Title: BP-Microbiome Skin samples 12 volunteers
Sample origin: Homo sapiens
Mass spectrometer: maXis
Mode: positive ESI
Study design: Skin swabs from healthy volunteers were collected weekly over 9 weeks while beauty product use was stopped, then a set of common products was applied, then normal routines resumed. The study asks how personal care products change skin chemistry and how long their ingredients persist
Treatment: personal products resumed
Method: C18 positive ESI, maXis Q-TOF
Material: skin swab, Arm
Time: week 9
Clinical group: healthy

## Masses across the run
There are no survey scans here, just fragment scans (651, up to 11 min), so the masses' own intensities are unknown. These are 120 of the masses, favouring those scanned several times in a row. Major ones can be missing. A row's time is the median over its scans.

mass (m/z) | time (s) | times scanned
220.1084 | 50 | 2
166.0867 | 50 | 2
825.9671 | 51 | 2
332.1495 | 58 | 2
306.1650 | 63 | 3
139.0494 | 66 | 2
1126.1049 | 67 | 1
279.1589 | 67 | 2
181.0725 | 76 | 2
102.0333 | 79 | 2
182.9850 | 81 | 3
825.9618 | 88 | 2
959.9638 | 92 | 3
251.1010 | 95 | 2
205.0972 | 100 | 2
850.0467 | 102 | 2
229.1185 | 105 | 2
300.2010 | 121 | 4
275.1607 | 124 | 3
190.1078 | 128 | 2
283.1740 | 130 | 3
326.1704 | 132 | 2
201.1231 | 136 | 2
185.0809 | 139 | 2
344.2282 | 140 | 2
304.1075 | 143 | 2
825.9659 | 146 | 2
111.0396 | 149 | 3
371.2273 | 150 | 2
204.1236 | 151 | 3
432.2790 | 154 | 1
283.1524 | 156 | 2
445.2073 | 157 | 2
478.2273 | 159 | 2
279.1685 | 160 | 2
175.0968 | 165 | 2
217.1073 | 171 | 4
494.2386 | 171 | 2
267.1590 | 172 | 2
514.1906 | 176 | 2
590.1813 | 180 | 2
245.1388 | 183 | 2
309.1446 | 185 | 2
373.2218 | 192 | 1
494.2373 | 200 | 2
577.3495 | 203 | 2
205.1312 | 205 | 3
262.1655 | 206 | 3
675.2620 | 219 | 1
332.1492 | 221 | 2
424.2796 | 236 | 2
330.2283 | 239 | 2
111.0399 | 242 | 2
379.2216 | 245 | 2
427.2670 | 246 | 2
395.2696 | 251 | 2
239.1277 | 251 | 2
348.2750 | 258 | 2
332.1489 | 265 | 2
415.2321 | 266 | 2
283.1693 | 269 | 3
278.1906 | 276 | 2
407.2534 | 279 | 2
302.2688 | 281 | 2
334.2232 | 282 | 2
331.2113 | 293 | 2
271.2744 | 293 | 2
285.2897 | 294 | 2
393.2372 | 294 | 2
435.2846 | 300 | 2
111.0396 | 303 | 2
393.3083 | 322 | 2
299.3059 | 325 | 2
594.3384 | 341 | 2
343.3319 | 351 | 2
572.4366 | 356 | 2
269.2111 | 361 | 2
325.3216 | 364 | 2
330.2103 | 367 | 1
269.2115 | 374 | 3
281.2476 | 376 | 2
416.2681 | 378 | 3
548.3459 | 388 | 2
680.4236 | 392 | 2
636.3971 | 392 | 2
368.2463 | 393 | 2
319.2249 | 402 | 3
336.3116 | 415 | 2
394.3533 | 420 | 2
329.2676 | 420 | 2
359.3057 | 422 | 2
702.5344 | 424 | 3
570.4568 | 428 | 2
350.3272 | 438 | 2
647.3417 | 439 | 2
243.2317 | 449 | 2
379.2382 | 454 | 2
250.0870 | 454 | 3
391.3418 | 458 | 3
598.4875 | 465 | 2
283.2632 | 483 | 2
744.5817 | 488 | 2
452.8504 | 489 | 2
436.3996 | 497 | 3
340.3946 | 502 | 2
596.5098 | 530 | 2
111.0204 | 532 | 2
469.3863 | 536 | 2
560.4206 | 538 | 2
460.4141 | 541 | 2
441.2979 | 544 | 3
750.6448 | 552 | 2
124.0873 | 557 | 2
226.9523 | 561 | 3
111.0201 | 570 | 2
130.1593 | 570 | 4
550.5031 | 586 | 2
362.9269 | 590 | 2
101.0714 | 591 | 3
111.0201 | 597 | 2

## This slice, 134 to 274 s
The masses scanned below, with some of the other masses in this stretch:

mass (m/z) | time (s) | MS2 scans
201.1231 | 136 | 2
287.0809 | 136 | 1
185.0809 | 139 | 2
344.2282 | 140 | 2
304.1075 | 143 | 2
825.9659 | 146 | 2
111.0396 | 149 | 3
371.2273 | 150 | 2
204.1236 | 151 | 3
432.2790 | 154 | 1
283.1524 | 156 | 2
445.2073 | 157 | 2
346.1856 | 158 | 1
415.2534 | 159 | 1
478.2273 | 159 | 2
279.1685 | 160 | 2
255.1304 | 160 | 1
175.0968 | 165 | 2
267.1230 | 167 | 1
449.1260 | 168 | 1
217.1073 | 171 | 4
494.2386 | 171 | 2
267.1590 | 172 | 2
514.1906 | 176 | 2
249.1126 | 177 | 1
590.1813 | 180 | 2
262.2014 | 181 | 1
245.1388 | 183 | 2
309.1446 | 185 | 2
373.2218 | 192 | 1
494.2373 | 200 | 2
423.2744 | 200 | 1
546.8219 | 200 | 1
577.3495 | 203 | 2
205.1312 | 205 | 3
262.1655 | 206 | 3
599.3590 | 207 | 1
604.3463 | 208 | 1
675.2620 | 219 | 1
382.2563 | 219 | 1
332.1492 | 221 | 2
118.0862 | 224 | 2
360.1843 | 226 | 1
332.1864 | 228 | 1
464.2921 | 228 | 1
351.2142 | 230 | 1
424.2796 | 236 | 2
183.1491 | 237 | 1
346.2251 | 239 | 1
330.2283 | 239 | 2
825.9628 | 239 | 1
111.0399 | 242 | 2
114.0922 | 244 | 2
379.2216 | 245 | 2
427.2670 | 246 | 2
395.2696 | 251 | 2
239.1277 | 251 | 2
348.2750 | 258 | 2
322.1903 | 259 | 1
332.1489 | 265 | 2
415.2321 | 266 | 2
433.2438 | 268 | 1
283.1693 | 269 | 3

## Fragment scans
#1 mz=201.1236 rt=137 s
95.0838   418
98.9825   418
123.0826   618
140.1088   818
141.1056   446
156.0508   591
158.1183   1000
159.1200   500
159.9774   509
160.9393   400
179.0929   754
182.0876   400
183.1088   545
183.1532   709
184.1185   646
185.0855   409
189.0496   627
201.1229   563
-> The ion is C9H17N2O3+. A better scan would help confirm this. Much of the strong signal is not assigned to this ion.

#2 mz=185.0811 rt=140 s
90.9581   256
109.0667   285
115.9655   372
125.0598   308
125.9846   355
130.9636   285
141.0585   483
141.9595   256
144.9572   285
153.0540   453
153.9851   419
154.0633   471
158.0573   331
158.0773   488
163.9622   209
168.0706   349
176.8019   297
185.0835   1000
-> Neutral losses: CH4O to 153.0540, C2H4O2 to 125.0598.

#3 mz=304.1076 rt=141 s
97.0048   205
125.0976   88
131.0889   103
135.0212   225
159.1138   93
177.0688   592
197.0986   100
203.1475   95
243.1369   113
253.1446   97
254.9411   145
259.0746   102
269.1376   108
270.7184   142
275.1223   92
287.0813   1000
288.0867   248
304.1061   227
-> Best ion formula, uncertain: C18H14N3O2+. Confidence 0.58.
Annotated peaks: 177.0688 C14H9+ | 287.0813 C18H11N2O2+ | 304.1061 C18H14N3O2+ precursor

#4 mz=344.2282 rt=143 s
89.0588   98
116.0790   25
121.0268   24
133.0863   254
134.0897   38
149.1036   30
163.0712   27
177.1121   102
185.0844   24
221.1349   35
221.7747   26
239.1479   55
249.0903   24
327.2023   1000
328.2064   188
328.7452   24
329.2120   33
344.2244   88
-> [M+NH4]+ of C14H30O8: heptaethylene glycol, OCCOCCOCCOCCOCCOCCOCCO. Confidence 0.92. Likely class: Organooxygen compounds.
Possible structures for C14H30O8 [M+NH4]+ (probability): heptaethylene glycol, OCCOCCOCCOCCOCCOCCOCCO: 92% | other: 8%
Annotated peaks: 89.0588 C4H9O2+ from *CCOCCO | 133.0863 C6H13O3+ from *CCOCCOCCO | 177.1121 C8H17O4+ from *CCOCCOCCOCCO | 239.1479 C10H23O6+ from *OCCOCCOCCOCCOCCO | 327.2023 C14H31O8+ | 344.2244 C14H34NO8+ precursor

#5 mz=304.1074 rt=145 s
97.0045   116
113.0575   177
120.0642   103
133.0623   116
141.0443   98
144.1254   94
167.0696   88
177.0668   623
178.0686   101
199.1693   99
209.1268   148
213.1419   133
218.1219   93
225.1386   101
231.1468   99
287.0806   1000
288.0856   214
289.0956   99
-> Neutral losses: NH3 to 287.0806. By mass alone: 120.0642 C4H10NO3+.

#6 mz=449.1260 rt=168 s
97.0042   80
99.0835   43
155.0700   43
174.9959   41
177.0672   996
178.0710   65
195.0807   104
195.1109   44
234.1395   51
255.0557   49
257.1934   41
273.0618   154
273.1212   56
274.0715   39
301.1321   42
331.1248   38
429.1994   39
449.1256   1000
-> Best ion formula, uncertain: C15H32O9P3+. Confidence 0.57.
Possible structures for C15H31O9P3 [M+H]+ (probability): CCC1(COP(C)(=O)OCC2(CC)COP(C)(=O)OC2)COP(C)(=O)OC1: 45% | other: 55%
Annotated peaks: 97.0042 CH6O3P+ | 155.0700 C8H11O3+ | 177.0672 C7H14O3P+ | 195.0807 C14H11O+ | 255.0557 C8H17O5P2+ | 301.1321 C11H27O5P2+ | 449.1256 C15H32O9P3+ precursor

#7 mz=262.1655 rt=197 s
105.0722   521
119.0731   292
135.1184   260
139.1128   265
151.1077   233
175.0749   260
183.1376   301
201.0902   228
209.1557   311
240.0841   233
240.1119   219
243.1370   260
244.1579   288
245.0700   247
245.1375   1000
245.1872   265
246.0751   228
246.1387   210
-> Best ion formula, uncertain: C12H24NO5+. A better scan would help confirm this. Much of the strong signal is not assigned to this ion.

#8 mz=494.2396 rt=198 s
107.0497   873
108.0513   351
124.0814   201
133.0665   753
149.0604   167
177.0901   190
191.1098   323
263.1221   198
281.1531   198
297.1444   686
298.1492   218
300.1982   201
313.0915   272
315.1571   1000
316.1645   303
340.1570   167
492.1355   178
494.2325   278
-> The ion is C25H36NO9+. Confidence 0.97.
Annotated peaks: 107.0497 C7H7O+ | 149.0604 C9H9O2+ | 177.0901 C11H13O2+ | 281.1531 C19H21O2+ | 300.1982 C19H26NO2+ | 313.0915 C14H17O8+ | 315.1571 C19H23O4+ | 340.1570 C13H26NO9+ | 494.2325 C25H36NO9+ precursor

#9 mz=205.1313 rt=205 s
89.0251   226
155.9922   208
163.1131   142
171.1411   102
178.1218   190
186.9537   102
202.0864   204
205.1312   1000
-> Best ion formula, uncertain: C10H18N2NaO+. A better scan would help confirm this.

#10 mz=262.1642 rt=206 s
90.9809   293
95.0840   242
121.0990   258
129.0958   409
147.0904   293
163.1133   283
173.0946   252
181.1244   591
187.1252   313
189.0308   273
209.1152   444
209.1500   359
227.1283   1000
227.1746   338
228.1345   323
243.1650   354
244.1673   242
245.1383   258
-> Best ion formula, uncertain: C12H24NO5+.

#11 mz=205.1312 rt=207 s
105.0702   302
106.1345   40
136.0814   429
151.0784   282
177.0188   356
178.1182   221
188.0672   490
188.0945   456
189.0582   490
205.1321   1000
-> Best ion formula, uncertain: C10H18N2NaO+. A better scan would help confirm this. Much of the strong signal is not assigned to this ion.

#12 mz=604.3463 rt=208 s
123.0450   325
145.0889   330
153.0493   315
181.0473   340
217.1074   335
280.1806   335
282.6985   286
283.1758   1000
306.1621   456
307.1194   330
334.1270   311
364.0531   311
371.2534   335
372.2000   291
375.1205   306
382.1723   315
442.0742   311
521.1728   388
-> By mass alone: 123.0450 C7H7O2+.

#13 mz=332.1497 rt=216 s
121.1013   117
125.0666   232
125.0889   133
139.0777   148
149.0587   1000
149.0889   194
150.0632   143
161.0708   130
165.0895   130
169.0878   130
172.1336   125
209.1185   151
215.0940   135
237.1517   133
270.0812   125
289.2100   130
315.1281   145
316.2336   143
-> Best ion formula, uncertain: C18H22NO5+.

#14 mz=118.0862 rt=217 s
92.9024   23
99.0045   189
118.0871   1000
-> The ion is C5H12NO2+. A better scan would help confirm this.

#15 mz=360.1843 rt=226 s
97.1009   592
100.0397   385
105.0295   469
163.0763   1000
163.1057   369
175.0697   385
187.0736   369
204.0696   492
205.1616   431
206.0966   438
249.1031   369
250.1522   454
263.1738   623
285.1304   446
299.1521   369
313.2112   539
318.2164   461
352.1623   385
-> By mass alone: 100.0397 C4H6NO2+, 97.1009 C7H13+.

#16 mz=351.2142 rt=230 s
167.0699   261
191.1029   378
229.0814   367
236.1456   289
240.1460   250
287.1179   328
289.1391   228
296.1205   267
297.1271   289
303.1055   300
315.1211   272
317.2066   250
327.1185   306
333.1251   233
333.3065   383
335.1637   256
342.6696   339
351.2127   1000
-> Best ion formula, uncertain: C20H31O5+. A better scan would help confirm this. Much of the strong signal is not assigned to this ion.

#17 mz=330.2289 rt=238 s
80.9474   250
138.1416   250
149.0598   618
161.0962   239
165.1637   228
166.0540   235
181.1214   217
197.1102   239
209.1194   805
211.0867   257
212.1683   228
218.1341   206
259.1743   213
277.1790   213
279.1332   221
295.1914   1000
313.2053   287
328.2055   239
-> Best ion formula, uncertain: C17H32NO5+. A better scan would help confirm this. Much of the strong signal is not assigned to this ion.

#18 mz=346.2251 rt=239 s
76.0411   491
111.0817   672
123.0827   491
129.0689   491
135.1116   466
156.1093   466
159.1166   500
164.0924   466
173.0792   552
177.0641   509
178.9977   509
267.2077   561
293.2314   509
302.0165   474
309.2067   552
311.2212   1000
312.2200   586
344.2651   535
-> By mass alone: 159.1166 C12H15+, 135.1116 C5H15N2O2+, 111.0817 C7H11O+.

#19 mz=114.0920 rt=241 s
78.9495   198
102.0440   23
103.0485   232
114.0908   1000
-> Best ion formula, uncertain: C6H12NO+. A better scan would help confirm this.

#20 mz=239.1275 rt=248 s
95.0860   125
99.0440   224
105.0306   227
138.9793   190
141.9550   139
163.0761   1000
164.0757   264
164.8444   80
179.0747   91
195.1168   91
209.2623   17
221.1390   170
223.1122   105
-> Likely formula C13H18O4 ([M+H]+, ion C13H19O4+). Confidence 0.93. Likely class: Benzene and substituted derivatives. A better scan would help confirm this.
Annotated peaks: 95.0860 C7H11+ | 99.0440 C5H7O2+ | 163.0761 C10H11O2+

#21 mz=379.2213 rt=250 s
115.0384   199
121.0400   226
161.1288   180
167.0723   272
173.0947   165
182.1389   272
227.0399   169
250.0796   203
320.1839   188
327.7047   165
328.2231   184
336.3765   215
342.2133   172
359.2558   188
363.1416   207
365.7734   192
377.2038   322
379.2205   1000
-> No confident match or formula.

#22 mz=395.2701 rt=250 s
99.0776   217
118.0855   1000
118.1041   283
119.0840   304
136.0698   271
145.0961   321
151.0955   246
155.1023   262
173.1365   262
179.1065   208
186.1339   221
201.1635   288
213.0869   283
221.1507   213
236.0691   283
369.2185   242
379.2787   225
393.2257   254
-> Best ion formula, uncertain: C25H35N2O2+. Much of the strong signal is not assigned to this ion.

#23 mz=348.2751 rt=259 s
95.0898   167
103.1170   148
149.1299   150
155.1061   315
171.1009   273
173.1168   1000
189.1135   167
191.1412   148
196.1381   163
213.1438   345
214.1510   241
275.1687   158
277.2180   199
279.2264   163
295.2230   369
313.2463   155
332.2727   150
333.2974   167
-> Best ion formula, uncertain: C18H38NO5+. Much of the strong signal is not assigned to this ion.

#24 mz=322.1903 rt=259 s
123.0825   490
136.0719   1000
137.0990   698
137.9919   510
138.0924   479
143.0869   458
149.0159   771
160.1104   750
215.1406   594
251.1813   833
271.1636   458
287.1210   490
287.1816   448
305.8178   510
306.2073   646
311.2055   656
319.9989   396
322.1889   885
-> Best ion formula, uncertain: C20H24N3O+. Much of the strong signal is not assigned to this ion.

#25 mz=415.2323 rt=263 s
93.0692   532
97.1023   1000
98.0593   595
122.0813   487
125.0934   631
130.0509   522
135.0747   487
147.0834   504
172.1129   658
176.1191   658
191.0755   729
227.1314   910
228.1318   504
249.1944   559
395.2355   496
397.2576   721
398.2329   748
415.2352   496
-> Best ion formula, uncertain: C21H35O8+. May be an in-source fragment. Much of the strong signal is not assigned to this ion.

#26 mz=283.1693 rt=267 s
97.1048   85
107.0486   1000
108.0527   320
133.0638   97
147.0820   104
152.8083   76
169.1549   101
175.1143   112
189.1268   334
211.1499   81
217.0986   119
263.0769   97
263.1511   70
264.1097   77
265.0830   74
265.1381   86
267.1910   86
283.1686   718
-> Best ion formula, uncertain: C19H23O2+. A better scan would help confirm this. Confidence 0.87.
Annotated peaks: 107.0486 C7H7O+ | 133.0638 C9H9O+ | 189.1268 C13H17O+ | 283.1686 C19H23O2+ precursor

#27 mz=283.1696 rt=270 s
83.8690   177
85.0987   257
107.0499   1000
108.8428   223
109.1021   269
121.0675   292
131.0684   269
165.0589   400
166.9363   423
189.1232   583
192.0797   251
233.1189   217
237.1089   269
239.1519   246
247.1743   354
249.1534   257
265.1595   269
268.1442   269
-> Best ion formula, uncertain: C19H23O2+. A better scan would help confirm this. Much of the strong signal is not assigned to this ion.

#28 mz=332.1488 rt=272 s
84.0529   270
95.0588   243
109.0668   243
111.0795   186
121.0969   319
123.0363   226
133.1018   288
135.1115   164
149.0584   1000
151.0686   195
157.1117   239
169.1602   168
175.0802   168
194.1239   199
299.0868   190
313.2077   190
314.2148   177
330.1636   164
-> Best ion formula, uncertain: C18H22NO5+.

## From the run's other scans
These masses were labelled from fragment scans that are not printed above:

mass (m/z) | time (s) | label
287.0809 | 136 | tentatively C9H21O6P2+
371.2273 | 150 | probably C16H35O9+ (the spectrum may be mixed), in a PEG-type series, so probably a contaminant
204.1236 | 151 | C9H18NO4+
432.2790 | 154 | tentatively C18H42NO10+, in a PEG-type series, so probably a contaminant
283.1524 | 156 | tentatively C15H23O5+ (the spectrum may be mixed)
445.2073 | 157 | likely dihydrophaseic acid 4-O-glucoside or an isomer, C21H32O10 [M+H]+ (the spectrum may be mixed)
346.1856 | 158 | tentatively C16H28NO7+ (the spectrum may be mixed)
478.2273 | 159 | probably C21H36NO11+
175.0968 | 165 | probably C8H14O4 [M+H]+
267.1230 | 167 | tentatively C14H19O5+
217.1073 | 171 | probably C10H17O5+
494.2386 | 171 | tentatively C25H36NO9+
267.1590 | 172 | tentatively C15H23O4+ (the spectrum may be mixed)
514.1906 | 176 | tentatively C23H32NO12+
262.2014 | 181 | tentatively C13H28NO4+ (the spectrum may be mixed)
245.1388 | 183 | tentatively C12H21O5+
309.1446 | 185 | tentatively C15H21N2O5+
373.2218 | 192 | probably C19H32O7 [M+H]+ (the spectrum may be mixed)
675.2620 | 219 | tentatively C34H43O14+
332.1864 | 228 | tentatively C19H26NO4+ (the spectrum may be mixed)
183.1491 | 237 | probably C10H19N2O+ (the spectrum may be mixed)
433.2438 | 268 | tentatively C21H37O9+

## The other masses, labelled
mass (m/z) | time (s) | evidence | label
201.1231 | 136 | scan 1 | probably C9H17N2O3+ (the spectrum may be mixed)
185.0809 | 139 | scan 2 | unassigned
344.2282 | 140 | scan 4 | heptaethylene glycol, C14H30O8 [M+NH4]+, usually a lab contaminant
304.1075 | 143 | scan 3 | tentatively C18H14N3O2+
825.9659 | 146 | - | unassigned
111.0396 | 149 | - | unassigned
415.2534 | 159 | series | likely a PEG-type polymer or detergent, in a series with steps of C2H4O
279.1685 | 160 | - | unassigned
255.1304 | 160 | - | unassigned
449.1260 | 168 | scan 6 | tentatively C15H32O9P3+
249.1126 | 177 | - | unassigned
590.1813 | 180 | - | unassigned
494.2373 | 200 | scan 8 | C25H36NO9+
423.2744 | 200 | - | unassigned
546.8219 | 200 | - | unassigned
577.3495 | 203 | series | likely a PEG-type polymer or detergent, in a series with steps of C2H4O
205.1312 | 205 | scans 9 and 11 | tentatively C10H18N2NaO+
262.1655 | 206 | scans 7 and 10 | tentatively C12H24NO5+ (the spectrum may be mixed)
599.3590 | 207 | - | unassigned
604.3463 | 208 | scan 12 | unassigned
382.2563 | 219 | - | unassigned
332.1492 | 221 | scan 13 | tentatively C18H22NO5+
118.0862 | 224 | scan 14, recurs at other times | probably C5H12NO2+ (perhaps background, or a peak's tail)
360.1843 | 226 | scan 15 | unassigned
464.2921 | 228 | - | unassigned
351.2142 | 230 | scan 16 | tentatively C20H31O5+ (the spectrum may be mixed)
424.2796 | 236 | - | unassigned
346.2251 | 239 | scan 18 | unassigned
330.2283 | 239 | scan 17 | tentatively C17H32NO5+ (the spectrum may be mixed)
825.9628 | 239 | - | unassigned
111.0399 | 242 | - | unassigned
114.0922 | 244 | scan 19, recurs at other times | tentatively C6H12NO+ (perhaps background, or a peak's tail)
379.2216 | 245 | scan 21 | unassigned
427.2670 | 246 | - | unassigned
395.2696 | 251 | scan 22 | tentatively C25H35N2O2+ (the spectrum may be mixed)
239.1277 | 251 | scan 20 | probably C13H18O4 [M+H]+
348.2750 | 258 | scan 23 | tentatively C18H38NO5+ (the spectrum may be mixed)
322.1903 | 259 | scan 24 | tentatively C20H24N3O+ (the spectrum may be mixed)
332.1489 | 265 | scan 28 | tentatively C18H22NO5+
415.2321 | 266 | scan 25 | tentatively C21H35O8+ (the spectrum may be mixed)
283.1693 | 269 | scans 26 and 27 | tentatively C19H23O2+